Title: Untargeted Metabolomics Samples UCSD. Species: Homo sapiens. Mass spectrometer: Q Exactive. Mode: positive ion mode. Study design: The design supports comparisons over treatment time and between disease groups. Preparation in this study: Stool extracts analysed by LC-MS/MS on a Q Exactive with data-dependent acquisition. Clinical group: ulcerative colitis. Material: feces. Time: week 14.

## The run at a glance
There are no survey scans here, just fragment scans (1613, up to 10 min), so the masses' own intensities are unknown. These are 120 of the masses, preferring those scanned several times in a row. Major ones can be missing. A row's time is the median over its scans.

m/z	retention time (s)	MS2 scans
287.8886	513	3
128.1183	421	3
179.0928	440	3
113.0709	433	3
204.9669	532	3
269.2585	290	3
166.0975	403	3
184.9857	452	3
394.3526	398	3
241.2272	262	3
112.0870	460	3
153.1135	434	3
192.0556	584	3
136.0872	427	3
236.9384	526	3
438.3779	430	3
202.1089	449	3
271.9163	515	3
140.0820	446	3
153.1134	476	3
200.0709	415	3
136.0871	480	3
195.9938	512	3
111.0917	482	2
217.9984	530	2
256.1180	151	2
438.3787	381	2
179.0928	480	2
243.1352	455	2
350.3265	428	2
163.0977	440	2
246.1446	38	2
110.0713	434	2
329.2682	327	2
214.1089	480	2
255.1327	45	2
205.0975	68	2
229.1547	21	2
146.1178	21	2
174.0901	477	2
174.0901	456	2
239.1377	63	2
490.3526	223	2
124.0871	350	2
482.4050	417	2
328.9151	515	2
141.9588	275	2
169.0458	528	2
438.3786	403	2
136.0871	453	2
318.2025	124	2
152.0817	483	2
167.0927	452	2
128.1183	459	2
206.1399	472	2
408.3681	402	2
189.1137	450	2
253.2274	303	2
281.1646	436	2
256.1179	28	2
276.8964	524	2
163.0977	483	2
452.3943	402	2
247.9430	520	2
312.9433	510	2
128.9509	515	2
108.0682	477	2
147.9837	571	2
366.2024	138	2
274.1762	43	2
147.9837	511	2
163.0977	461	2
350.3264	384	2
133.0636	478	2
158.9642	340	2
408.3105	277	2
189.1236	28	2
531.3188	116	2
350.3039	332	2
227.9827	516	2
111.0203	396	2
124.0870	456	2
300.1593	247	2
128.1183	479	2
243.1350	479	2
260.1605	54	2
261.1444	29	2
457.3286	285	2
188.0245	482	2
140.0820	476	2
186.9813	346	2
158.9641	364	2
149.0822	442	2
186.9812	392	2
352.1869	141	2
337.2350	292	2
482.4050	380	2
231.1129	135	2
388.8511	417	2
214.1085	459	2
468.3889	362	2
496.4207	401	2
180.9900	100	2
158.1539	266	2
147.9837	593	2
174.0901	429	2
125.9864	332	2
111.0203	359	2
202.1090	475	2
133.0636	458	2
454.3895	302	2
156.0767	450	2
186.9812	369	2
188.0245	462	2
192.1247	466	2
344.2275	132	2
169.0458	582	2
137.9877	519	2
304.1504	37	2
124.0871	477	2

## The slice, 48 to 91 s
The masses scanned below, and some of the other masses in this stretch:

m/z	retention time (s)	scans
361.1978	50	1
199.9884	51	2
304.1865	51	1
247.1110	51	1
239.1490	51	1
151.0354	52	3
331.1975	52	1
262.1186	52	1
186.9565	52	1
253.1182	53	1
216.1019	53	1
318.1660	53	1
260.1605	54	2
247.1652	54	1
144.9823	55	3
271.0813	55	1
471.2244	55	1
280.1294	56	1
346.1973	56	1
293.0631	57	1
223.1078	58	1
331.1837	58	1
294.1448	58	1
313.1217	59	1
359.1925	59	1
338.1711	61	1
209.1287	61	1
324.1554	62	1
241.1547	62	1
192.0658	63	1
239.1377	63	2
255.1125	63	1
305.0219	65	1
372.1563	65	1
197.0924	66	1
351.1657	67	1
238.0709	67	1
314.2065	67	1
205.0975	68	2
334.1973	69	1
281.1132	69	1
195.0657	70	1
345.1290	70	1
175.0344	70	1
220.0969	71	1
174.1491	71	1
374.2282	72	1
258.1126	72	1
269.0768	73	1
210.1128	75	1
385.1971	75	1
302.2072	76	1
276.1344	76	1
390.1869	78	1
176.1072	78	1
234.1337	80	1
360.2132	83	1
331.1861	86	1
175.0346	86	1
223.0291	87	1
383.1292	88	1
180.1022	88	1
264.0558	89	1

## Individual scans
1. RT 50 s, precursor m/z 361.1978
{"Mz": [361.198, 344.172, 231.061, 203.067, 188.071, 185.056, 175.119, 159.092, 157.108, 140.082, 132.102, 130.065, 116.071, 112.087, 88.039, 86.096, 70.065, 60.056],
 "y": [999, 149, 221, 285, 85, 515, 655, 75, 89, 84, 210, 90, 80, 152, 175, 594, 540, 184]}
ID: Ion C17H25N6O3+, likely [M+H]+ of C17H24N6O3; structure open. Likely class: Carboxylic acids and derivatives.
Possible structures for C17H24N6O3 [M+H]+ (probability): 0.24 N=C(N)NCCCC(N)C(=O)NC(Cc1c[nH]c2ccccc12)C(=O)O | 0.76 none of these
Assigned peaks: 70.065: C4H8N+ | 86.096: C5H12N+ | 88.039: C3H6NO2+ | 112.087: C5H10N3+ | 116.071: C5H10NO2+ | 130.065: C9H8N+ | 132.102: C6H14NO2+ | 140.082: C6H10N3O+ | 157.108: C6H13N4O+ | 159.092: C10H11N2+ | 175.119: C6H15N4O2+ | 188.071: C11H10NO2+ | 203.067: C8H7N6O+ | 344.172: C17H22N5O3+ (loss of NH3) | 361.198: C17H25N6O3+ (precursor)

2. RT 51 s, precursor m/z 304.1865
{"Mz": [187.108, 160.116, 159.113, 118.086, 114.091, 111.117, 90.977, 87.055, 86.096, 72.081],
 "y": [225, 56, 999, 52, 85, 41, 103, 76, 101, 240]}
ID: [M+H]+ of C13H25N3O5; a weak lead is Ser-Val-Val, CC(C)C(NC(=O)C(NC(=O)C(N)CO)C(C)C)C(=O)O or something close to it.
Assigned peaks: 72.081: C4H10N+ | 86.096: C5H12N+ | 87.055: C3H7N2O+ | 111.117: C8H15+ | 114.091: C6H12NO+ | 118.086: C5H12NO2+ | 159.113: C7H15N2O2+ | 187.108: C8H15N2O3+

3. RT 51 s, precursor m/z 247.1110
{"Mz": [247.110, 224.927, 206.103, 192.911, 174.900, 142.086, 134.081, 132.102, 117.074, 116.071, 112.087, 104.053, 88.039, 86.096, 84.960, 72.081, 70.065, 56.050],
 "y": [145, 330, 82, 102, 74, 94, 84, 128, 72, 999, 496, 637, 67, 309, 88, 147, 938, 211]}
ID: Likely Methionylproline, CSCCC(N)C(=O)N1CCCC1C(=O)O or a close isomer (C10H18N2O3S, [M+H]+).
Assigned peaks: 56.050: C3H6N+ | 70.065: C4H8N+ | 72.081: C4H10N+ | 86.096: C5H12N+ | 88.039: C3H6NO2+ | 104.053: C4H10NS+ | 116.071: C5H10NO2+ | 132.102: C6H14NO2+ | 134.081: C5H12NO3+ | 142.086: C7H12NO2+ | 247.110: C10H19N2O3S+ (precursor)

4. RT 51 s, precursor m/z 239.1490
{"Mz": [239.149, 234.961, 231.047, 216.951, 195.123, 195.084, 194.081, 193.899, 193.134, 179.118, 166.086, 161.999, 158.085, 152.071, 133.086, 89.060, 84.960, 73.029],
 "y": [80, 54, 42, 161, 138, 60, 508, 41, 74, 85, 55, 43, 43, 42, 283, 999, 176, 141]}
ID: Likely pentaethylene glycol, OCCOCCOCCOCCOCCO or a close isomer (C10H22O6, [M+H]+).
Possible structures for C10H22O6 [M+H]+ (probability): 0.44 pentaethylene glycol, OCCOCCOCCOCCOCCO | 0.56 none of these
Assigned peaks: 73.029: C3H5O2+ | 89.060: C4H9O2+ | 133.086: C6H13O3+ | 195.123: C8H19O5+ (loss of C2H4O) | 239.149: C10H23O6+ (precursor)

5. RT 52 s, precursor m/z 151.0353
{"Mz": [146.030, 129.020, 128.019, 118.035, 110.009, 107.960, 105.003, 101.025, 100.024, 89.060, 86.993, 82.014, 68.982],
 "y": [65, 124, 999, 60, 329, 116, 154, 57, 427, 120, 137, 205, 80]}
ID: Probably not a sample metabolite as such: magnesium adduct ion, MgC5H7N2O2+.

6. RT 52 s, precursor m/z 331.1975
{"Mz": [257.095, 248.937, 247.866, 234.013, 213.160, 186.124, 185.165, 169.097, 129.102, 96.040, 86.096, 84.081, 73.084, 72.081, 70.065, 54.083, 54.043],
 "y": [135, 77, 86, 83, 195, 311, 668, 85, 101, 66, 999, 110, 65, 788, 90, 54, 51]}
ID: Ion C14H27N4O5+, likely [M+H]+ of C14H26N4O5; structure open.
Assigned peaks: 70.065: C4H8N+ | 72.081: C4H10N+ | 84.081: C5H10N+ | 86.096: C5H12N+ | 129.102: C6H13N2O+ | 169.097: C8H13N2O2+ | 185.165: C10H21N2O+ | 186.124: C8H16N3O2+ | 213.160: C11H21N2O2+

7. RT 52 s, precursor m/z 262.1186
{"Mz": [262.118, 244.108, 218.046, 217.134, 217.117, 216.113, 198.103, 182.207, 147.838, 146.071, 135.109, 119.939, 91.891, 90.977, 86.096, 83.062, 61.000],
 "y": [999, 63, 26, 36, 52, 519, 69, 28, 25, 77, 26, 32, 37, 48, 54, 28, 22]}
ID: Ion C13H16N3O3+, likely [M+H]+ of C13H15N3O3; structure open. Likely class: Carboxylic acids and derivatives.
Assigned peaks: 86.096: C5H12N+ | 146.071: C8H8N3+ | 198.103: C12H12N3+ (loss of CH2O2 + H2O) | 216.113: C12H14N3O+ (loss of CH2O2) | 244.108: C13H14N3O2+ (loss of H2O) | 262.118: C13H16N3O3+ (precursor)

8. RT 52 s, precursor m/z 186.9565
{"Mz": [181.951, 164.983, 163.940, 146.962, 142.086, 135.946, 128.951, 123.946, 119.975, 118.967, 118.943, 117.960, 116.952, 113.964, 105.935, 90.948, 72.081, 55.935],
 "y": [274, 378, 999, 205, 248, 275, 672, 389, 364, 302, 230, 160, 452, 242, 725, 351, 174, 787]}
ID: Reads as inorganic or metal-containing ion.

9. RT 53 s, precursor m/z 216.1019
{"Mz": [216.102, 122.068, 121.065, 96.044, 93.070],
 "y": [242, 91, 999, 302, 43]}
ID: Ion C13H14NO2+, likely [M+H]+ of C13H13NO2; structure open.
Assigned peaks: 93.070: C7H9+ | 96.044: C5H6NO+ | 121.065: C8H9O+ (loss of C5H5NO) | 216.102: C13H14NO2+ (precursor)

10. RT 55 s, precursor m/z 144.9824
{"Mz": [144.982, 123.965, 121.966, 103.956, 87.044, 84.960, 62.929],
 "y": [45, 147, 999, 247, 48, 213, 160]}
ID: Reads as inorganic or metal-containing ion.

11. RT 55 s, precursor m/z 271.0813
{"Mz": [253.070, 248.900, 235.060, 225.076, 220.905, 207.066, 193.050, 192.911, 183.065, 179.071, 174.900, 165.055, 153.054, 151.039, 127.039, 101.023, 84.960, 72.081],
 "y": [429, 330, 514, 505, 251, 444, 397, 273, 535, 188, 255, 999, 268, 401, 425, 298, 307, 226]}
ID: Level 4: C12H14O7 | [M+H]+.
Assigned peaks: 101.023: C4H5O3+ | 127.039: C6H7O3+ | 151.039: C8H7O3+ | 153.054: C8H9O3+ | 165.055: C9H9O3+ | 179.071: C10H11O3+ (loss of C2H4O4) | 183.065: C9H11O4+ (loss of C3H4O3) | 193.050: C10H9O4+ (loss of C2H6O3) | 207.066: C11H11O4+ (loss of CH2O2 + H2O) | 225.076: C11H13O5+ (loss of CH2O2) | 235.060: C12H11O5+ (loss of 2 H2O) | 253.070: C12H13O6+ (loss of H2O)

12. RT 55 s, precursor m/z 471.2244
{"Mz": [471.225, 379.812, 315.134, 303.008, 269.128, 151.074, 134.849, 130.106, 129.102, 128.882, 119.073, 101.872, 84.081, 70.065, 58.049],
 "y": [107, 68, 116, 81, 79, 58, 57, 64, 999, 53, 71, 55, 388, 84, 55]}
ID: Ion C24H31N4O6+, likely [M+H]+ of C24H30N4O6; structure open. Likely class: Carboxylic acids and derivatives.
Assigned peaks: 70.065: C4H8N+ | 84.081: C5H10N+ | 129.102: C6H13N2O+ | 269.128: C16H17N2O2+ | 315.134: C17H19N2O4+ | 471.225: C24H31N4O6+ (precursor)

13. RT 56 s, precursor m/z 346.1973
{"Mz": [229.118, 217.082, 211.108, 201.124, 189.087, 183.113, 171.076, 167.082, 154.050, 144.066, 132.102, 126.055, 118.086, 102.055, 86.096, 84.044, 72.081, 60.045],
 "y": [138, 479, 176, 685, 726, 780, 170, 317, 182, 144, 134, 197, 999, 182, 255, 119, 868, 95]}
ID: [M+H]+ of C15H27N3O6; a weak lead is Glu-Val-Val, CC(C)C(NC(=O)C(NC(=O)C(N)CCC(=O)O)C(C)C)C(=O)O or something close to it.
Assigned peaks: 60.045: C2H6NO+ | 72.081: C4H10N+ | 84.044: C4H6NO+ | 86.096: C5H12N+ | 102.055: C4H8NO2+ | 118.086: C5H12NO2+ | 126.055: C6H8NO2+ | 132.102: C6H14NO2+ | 144.066: C6H10NO3+ | 154.050: C7H8NO3+ | 167.082: C8H11N2O2+ | 171.076: C7H11N2O3+ | 183.113: C9H15N2O2+ | 189.087: C7H13N2O4+ | 201.124: C9H17N2O3+ | 211.108: C10H15N2O3+ | 217.082: C8H13N2O5+ | 229.118: C10H17N2O4+

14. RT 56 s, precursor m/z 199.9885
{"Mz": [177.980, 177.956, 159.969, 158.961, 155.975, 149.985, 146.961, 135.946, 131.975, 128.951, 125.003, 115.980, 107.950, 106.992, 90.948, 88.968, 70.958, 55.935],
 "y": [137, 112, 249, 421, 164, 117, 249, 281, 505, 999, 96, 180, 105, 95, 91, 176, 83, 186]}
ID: Reads as inorganic or metal-containing ion.

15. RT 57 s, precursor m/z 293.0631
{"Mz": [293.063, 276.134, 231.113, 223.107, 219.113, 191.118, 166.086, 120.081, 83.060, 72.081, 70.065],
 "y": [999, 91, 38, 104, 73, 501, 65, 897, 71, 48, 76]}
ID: Comes out with scan 11, and together they fit one molecule, C12H14O7, as [M+H]+ there and [M+Na]+ here. From this scan alone: Low-mass fragments fit 83.060 C4H7N2+, 72.081 C4H10N+, 70.065 C4H8N+. Formula: undetermined. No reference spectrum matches.

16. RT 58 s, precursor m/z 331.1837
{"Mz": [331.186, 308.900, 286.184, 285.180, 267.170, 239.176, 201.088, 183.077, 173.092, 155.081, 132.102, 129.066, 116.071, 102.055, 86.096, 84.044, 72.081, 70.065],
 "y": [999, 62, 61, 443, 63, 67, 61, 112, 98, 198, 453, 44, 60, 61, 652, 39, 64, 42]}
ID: Best ion formula, uncertain: C15H27N2O6+.
Assigned peaks: 70.065: C4H8N+ | 72.081: C4H10N+ | 84.044: C4H6NO+ | 86.096: C5H12N+ | 102.055: C4H8NO2+ | 116.071: C5H10NO2+ | 129.066: C5H9N2O2+ | 132.102: C6H14NO2+ | 155.081: C7H11N2O2+ | 173.092: C7H13N2O3+ | 183.077: C8H11N2O3+ | 201.088: C8H13N2O4+ | 239.176: C13H23N2O2+ (loss of C2H4O4) | 267.170: C14H23N2O3+ (loss of CH2O2 + H2O) | 285.180: C14H25N2O4+ (loss of CH2O2) | 331.186: C15H27N2O6+ (precursor)

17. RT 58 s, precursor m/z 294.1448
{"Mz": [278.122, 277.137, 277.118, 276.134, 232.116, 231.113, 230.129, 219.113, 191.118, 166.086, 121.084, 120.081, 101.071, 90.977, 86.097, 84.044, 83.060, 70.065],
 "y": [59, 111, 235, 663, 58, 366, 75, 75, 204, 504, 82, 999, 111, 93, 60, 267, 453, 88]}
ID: [M+H]+ of C14H19N3O4; a weak lead is Gln-Phe, NC(=O)CCC(N)C(=O)NC(Cc1ccccc1)C(=O)O or something close to it.
Assigned peaks: 70.065: C4H8N+ | 83.060: C4H7N2+ | 84.044: C4H6NO+ | 86.097: C5H12N+ | 101.071: C4H9N2O+ | 120.081: C8H10N+ | 166.086: C9H12NO2+ | 191.118: C11H15N2O+ | 219.113: C12H15N2O2+ (loss of C2H5NO2) | 230.129: C13H16N3O+ (loss of CH2O2 + H2O) | 231.113: C13H15N2O2+ (loss of CH5NO2) | 276.134: C14H18N3O3+ (loss of H2O) | 277.118: C14H17N2O4+ (loss of NH3)

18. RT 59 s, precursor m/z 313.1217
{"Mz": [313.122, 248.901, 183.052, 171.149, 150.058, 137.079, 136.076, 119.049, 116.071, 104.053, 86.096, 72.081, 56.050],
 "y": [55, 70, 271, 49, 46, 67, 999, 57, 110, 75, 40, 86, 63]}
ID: [M+H]+ of C14H20N2O4S; a weak lead is Tyr-Met, CSCCC(NC(=O)C(N)Cc1ccc(O)cc1)C(=O)O or something close to it. Likely class: Carboxylic acids and derivatives. A better scan would help confirm this.
Assigned peaks: 56.050: C3H6N+ | 72.081: C4H10N+ | 86.096: C5H12N+ | 104.053: C4H10NS+ | 116.071: C5H10NO2+ | 119.049: C8H7O+ | 136.076: C8H10NO+ | 150.058: C5H12NO2S+ | 313.122: C14H21N2O4S+ (precursor)

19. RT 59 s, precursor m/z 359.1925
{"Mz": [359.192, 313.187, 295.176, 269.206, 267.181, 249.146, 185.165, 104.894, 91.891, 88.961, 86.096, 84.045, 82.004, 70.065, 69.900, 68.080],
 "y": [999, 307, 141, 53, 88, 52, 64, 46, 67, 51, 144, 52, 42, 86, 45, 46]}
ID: Best ion formula, uncertain: C15H27N4O6+. This ion alone may not settle the call.
Assigned peaks: 70.065: C4H8N+ | 84.045: C4H6NO+ | 86.096: C5H12N+ | 185.165: C10H21N2O+ | 295.176: C14H23N4O3+ (loss of CH2O2 + H2O) | 313.187: C14H25N4O4+ (loss of CH2O2) | 359.192: C15H27N4O6+ (precursor)

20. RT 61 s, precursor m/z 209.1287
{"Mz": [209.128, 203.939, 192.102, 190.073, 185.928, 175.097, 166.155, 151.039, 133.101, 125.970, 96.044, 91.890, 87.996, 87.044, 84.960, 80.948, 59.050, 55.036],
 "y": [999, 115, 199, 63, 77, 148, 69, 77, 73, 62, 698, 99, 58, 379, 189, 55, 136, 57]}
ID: Best ion formula, uncertain: C11H17N2O2+.
Assigned peaks: 59.050: C3H7O+ | 87.044: C4H7O2+ | 96.044: C5H6NO+ | 133.101: C10H13+ (loss of CH4N2O2) | 192.102: C11H14NO2+ (loss of NH3) | 209.128: C11H17N2O2+ (precursor)

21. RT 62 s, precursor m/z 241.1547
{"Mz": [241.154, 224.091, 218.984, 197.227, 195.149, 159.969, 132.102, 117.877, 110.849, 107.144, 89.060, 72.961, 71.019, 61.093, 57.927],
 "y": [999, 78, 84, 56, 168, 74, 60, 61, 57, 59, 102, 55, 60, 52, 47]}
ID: Best ion formula, uncertain: C12H21N2O3+.

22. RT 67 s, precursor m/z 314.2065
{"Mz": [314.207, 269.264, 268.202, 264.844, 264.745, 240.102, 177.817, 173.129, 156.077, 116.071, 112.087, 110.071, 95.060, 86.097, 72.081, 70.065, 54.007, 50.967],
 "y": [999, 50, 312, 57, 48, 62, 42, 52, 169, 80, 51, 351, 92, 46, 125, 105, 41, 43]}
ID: Ion formula C15H28N3O4+; adduct and structure open.
Assigned peaks: 70.065: C4H8N+ | 72.081: C4H10N+ | 86.097: C5H12N+ | 95.060: C5H7N2+ | 110.071: C5H8N3+ | 112.087: C5H10N3+ | 116.071: C5H10NO2+ | 156.077: C6H10N3O2+ | 173.129: C8H17N2O2+ | 268.202: C14H26N3O2+ (loss of CH2O2) | 314.207: C15H28N3O4+ (precursor)

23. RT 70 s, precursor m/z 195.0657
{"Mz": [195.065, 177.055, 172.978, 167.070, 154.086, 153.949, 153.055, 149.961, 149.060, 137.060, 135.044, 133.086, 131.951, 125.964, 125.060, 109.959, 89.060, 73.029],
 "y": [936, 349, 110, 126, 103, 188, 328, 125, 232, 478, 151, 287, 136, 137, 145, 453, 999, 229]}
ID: Ion C10H11O4+, likely [M+H]+ of C10H10O4; structure open.

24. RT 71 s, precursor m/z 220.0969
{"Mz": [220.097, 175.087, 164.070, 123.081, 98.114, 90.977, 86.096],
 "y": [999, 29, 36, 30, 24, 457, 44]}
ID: Best ion formula, uncertain: C12H14NO3+. A better scan would help confirm this.

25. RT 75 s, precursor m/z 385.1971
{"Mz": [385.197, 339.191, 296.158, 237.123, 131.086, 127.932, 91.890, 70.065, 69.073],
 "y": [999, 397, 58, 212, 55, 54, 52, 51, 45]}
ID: Formula only (level 4): C18H28N2O7, [M+H]+.
Assigned peaks: 70.065: C4H8N+ | 131.086: C10H11+ | 237.123: C12H17N2O3+ | 339.191: C17H27N2O5+ (loss of CH2O2) | 385.197: C18H29N2O7+ (precursor)

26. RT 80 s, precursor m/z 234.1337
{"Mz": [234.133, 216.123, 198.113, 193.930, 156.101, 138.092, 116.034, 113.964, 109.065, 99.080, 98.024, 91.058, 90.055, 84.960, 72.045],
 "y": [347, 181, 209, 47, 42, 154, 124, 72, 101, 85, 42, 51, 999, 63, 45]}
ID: Ion C10H20NO5+, likely [M+H]+ of C10H19NO5; structure open.
Possible structures for C10H19NO5 [M+H]+ (probability): 0.20 CC(O)C(C)(C)C(O)C(=O)NCCC(=O)O | 0.10 CCC(C)(CO)C(O)C(=O)NCCC(=O)O (in silico) | 0.03 CC(C)(CCO)C(O)C(=O)NCCC(=O)O | 0.67 none of these
Assigned peaks: 72.045: C3H6NO+ | 90.055: C3H8NO2+ | 98.024: C4H4NO2+ | 99.080: C6H11O+ | 109.065: C7H9O+ | 116.034: C4H6NO3+ | 138.092: C8H12NO+ | 156.101: C8H14NO2+ (loss of C2H6O3) | 198.113: C10H16NO3+ (loss of 2 H2O) | 216.123: C10H18NO4+ (loss of H2O) | 234.133: C10H20NO5+ (precursor)

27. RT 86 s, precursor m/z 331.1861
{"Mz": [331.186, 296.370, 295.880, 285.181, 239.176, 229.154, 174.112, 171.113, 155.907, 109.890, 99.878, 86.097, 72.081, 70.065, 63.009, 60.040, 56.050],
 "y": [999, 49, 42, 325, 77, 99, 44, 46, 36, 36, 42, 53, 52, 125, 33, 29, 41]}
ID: Best ion formula, uncertain: C15H27N2O6+.
Assigned peaks: 56.050: C3H6N+ | 70.065: C4H8N+ | 72.081: C4H10N+ | 86.097: C5H12N+ | 171.113: C8H15N2O2+ | 174.112: C8H16NO3+ | 229.154: C11H21N2O3+ | 239.176: C13H23N2O2+ (loss of C2H4O4) | 285.181: C14H25N2O4+ (loss of CH2O2) | 331.186: C15H27N2O6+ (precursor)

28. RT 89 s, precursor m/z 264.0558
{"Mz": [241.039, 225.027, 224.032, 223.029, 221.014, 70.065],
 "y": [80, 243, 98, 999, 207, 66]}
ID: Low-mass fragments fit 70.065 C4H8N+. Formula candidates: C11H16Cl2NO2+, score 0.09. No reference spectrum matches.

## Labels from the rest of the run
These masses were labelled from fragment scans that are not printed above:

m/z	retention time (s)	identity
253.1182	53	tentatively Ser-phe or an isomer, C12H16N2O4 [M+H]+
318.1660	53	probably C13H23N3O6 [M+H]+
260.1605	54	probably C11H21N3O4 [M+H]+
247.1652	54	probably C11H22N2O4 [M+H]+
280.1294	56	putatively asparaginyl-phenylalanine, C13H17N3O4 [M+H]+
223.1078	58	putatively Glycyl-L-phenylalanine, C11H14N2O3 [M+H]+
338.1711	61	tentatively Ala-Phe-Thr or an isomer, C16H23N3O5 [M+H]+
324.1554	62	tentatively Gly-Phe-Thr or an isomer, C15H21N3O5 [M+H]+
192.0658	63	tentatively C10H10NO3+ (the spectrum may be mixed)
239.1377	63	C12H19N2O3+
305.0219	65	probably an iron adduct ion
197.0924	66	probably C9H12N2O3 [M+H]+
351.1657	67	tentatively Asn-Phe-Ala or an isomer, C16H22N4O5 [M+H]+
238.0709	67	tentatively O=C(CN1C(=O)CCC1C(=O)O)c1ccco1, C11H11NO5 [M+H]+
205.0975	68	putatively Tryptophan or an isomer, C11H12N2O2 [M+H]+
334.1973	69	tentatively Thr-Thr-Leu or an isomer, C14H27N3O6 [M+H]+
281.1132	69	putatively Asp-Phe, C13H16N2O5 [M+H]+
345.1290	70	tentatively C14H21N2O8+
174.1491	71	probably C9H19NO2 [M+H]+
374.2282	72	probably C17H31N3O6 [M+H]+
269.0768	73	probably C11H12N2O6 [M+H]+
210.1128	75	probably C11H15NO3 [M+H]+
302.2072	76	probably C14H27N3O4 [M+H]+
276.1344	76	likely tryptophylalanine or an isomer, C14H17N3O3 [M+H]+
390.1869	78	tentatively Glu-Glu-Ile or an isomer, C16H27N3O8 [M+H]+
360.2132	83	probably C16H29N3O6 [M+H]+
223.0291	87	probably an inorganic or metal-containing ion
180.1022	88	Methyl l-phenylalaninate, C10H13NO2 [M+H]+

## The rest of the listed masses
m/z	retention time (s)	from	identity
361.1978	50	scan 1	probably C17H24N6O3 [M+H]+
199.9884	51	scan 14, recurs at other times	probably an inorganic or metal-containing ion (perhaps background, or a peak's tail)
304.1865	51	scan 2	tentatively Ser-Val-Val or an isomer, C13H25N3O5 [M+H]+
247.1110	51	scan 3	likely Methionylproline or an isomer, C10H18N2O3S [M+H]+
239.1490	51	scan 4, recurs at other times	likely pentaethylene glycol or an isomer, C10H22O6 [M+H]+, usually a lab contaminant (perhaps background, or a peak's tail)
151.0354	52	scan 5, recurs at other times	probably a magnesium adduct ion (perhaps background, or a peak's tail)
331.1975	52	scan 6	probably C14H26N4O5 [M+H]+
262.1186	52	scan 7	probably C13H15N3O3 [M+H]+
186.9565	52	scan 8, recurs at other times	probably an inorganic or metal-containing ion (perhaps background, or a peak's tail)
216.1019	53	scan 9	probably C13H13NO2 [M+H]+
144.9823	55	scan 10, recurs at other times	probably an inorganic or metal-containing ion (perhaps background, or a peak's tail)
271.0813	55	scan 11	probably C12H14O7 [M+H]+
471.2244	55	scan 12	probably C24H30N4O6 [M+H]+
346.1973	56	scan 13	tentatively Glu-Val-Val or an isomer, C15H27N3O6 [M+H]+
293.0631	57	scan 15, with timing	probably [M+Na]+ of the molecule that gives 271.0813 (C12H14O7)
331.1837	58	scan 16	tentatively C15H27N2O6+
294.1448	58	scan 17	tentatively Gln-Phe or an isomer, C14H19N3O4 [M+H]+
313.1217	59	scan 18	tentatively Tyr-Met or an isomer, C14H20N2O4S [M+H]+
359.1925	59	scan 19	tentatively C15H27N4O6+
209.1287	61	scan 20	tentatively C11H17N2O2+
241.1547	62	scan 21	tentatively C12H21N2O3+
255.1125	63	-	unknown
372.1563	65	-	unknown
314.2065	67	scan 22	C15H28N3O4+
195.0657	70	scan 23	probably C10H10O4 [M+H]+
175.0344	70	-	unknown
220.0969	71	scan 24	tentatively C12H14NO3+
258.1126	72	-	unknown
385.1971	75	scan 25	probably C18H28N2O7 [M+H]+
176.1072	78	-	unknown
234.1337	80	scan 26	probably C10H19NO5 [M+H]+
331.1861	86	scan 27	tentatively C15H27N2O6+
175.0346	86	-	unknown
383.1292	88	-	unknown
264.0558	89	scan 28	unknown

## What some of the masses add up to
- At 55 s, 2 masses probably come from one molecule, C12H14O7: 271.0813 [M+H]+ and 293.0631 [M+Na]+.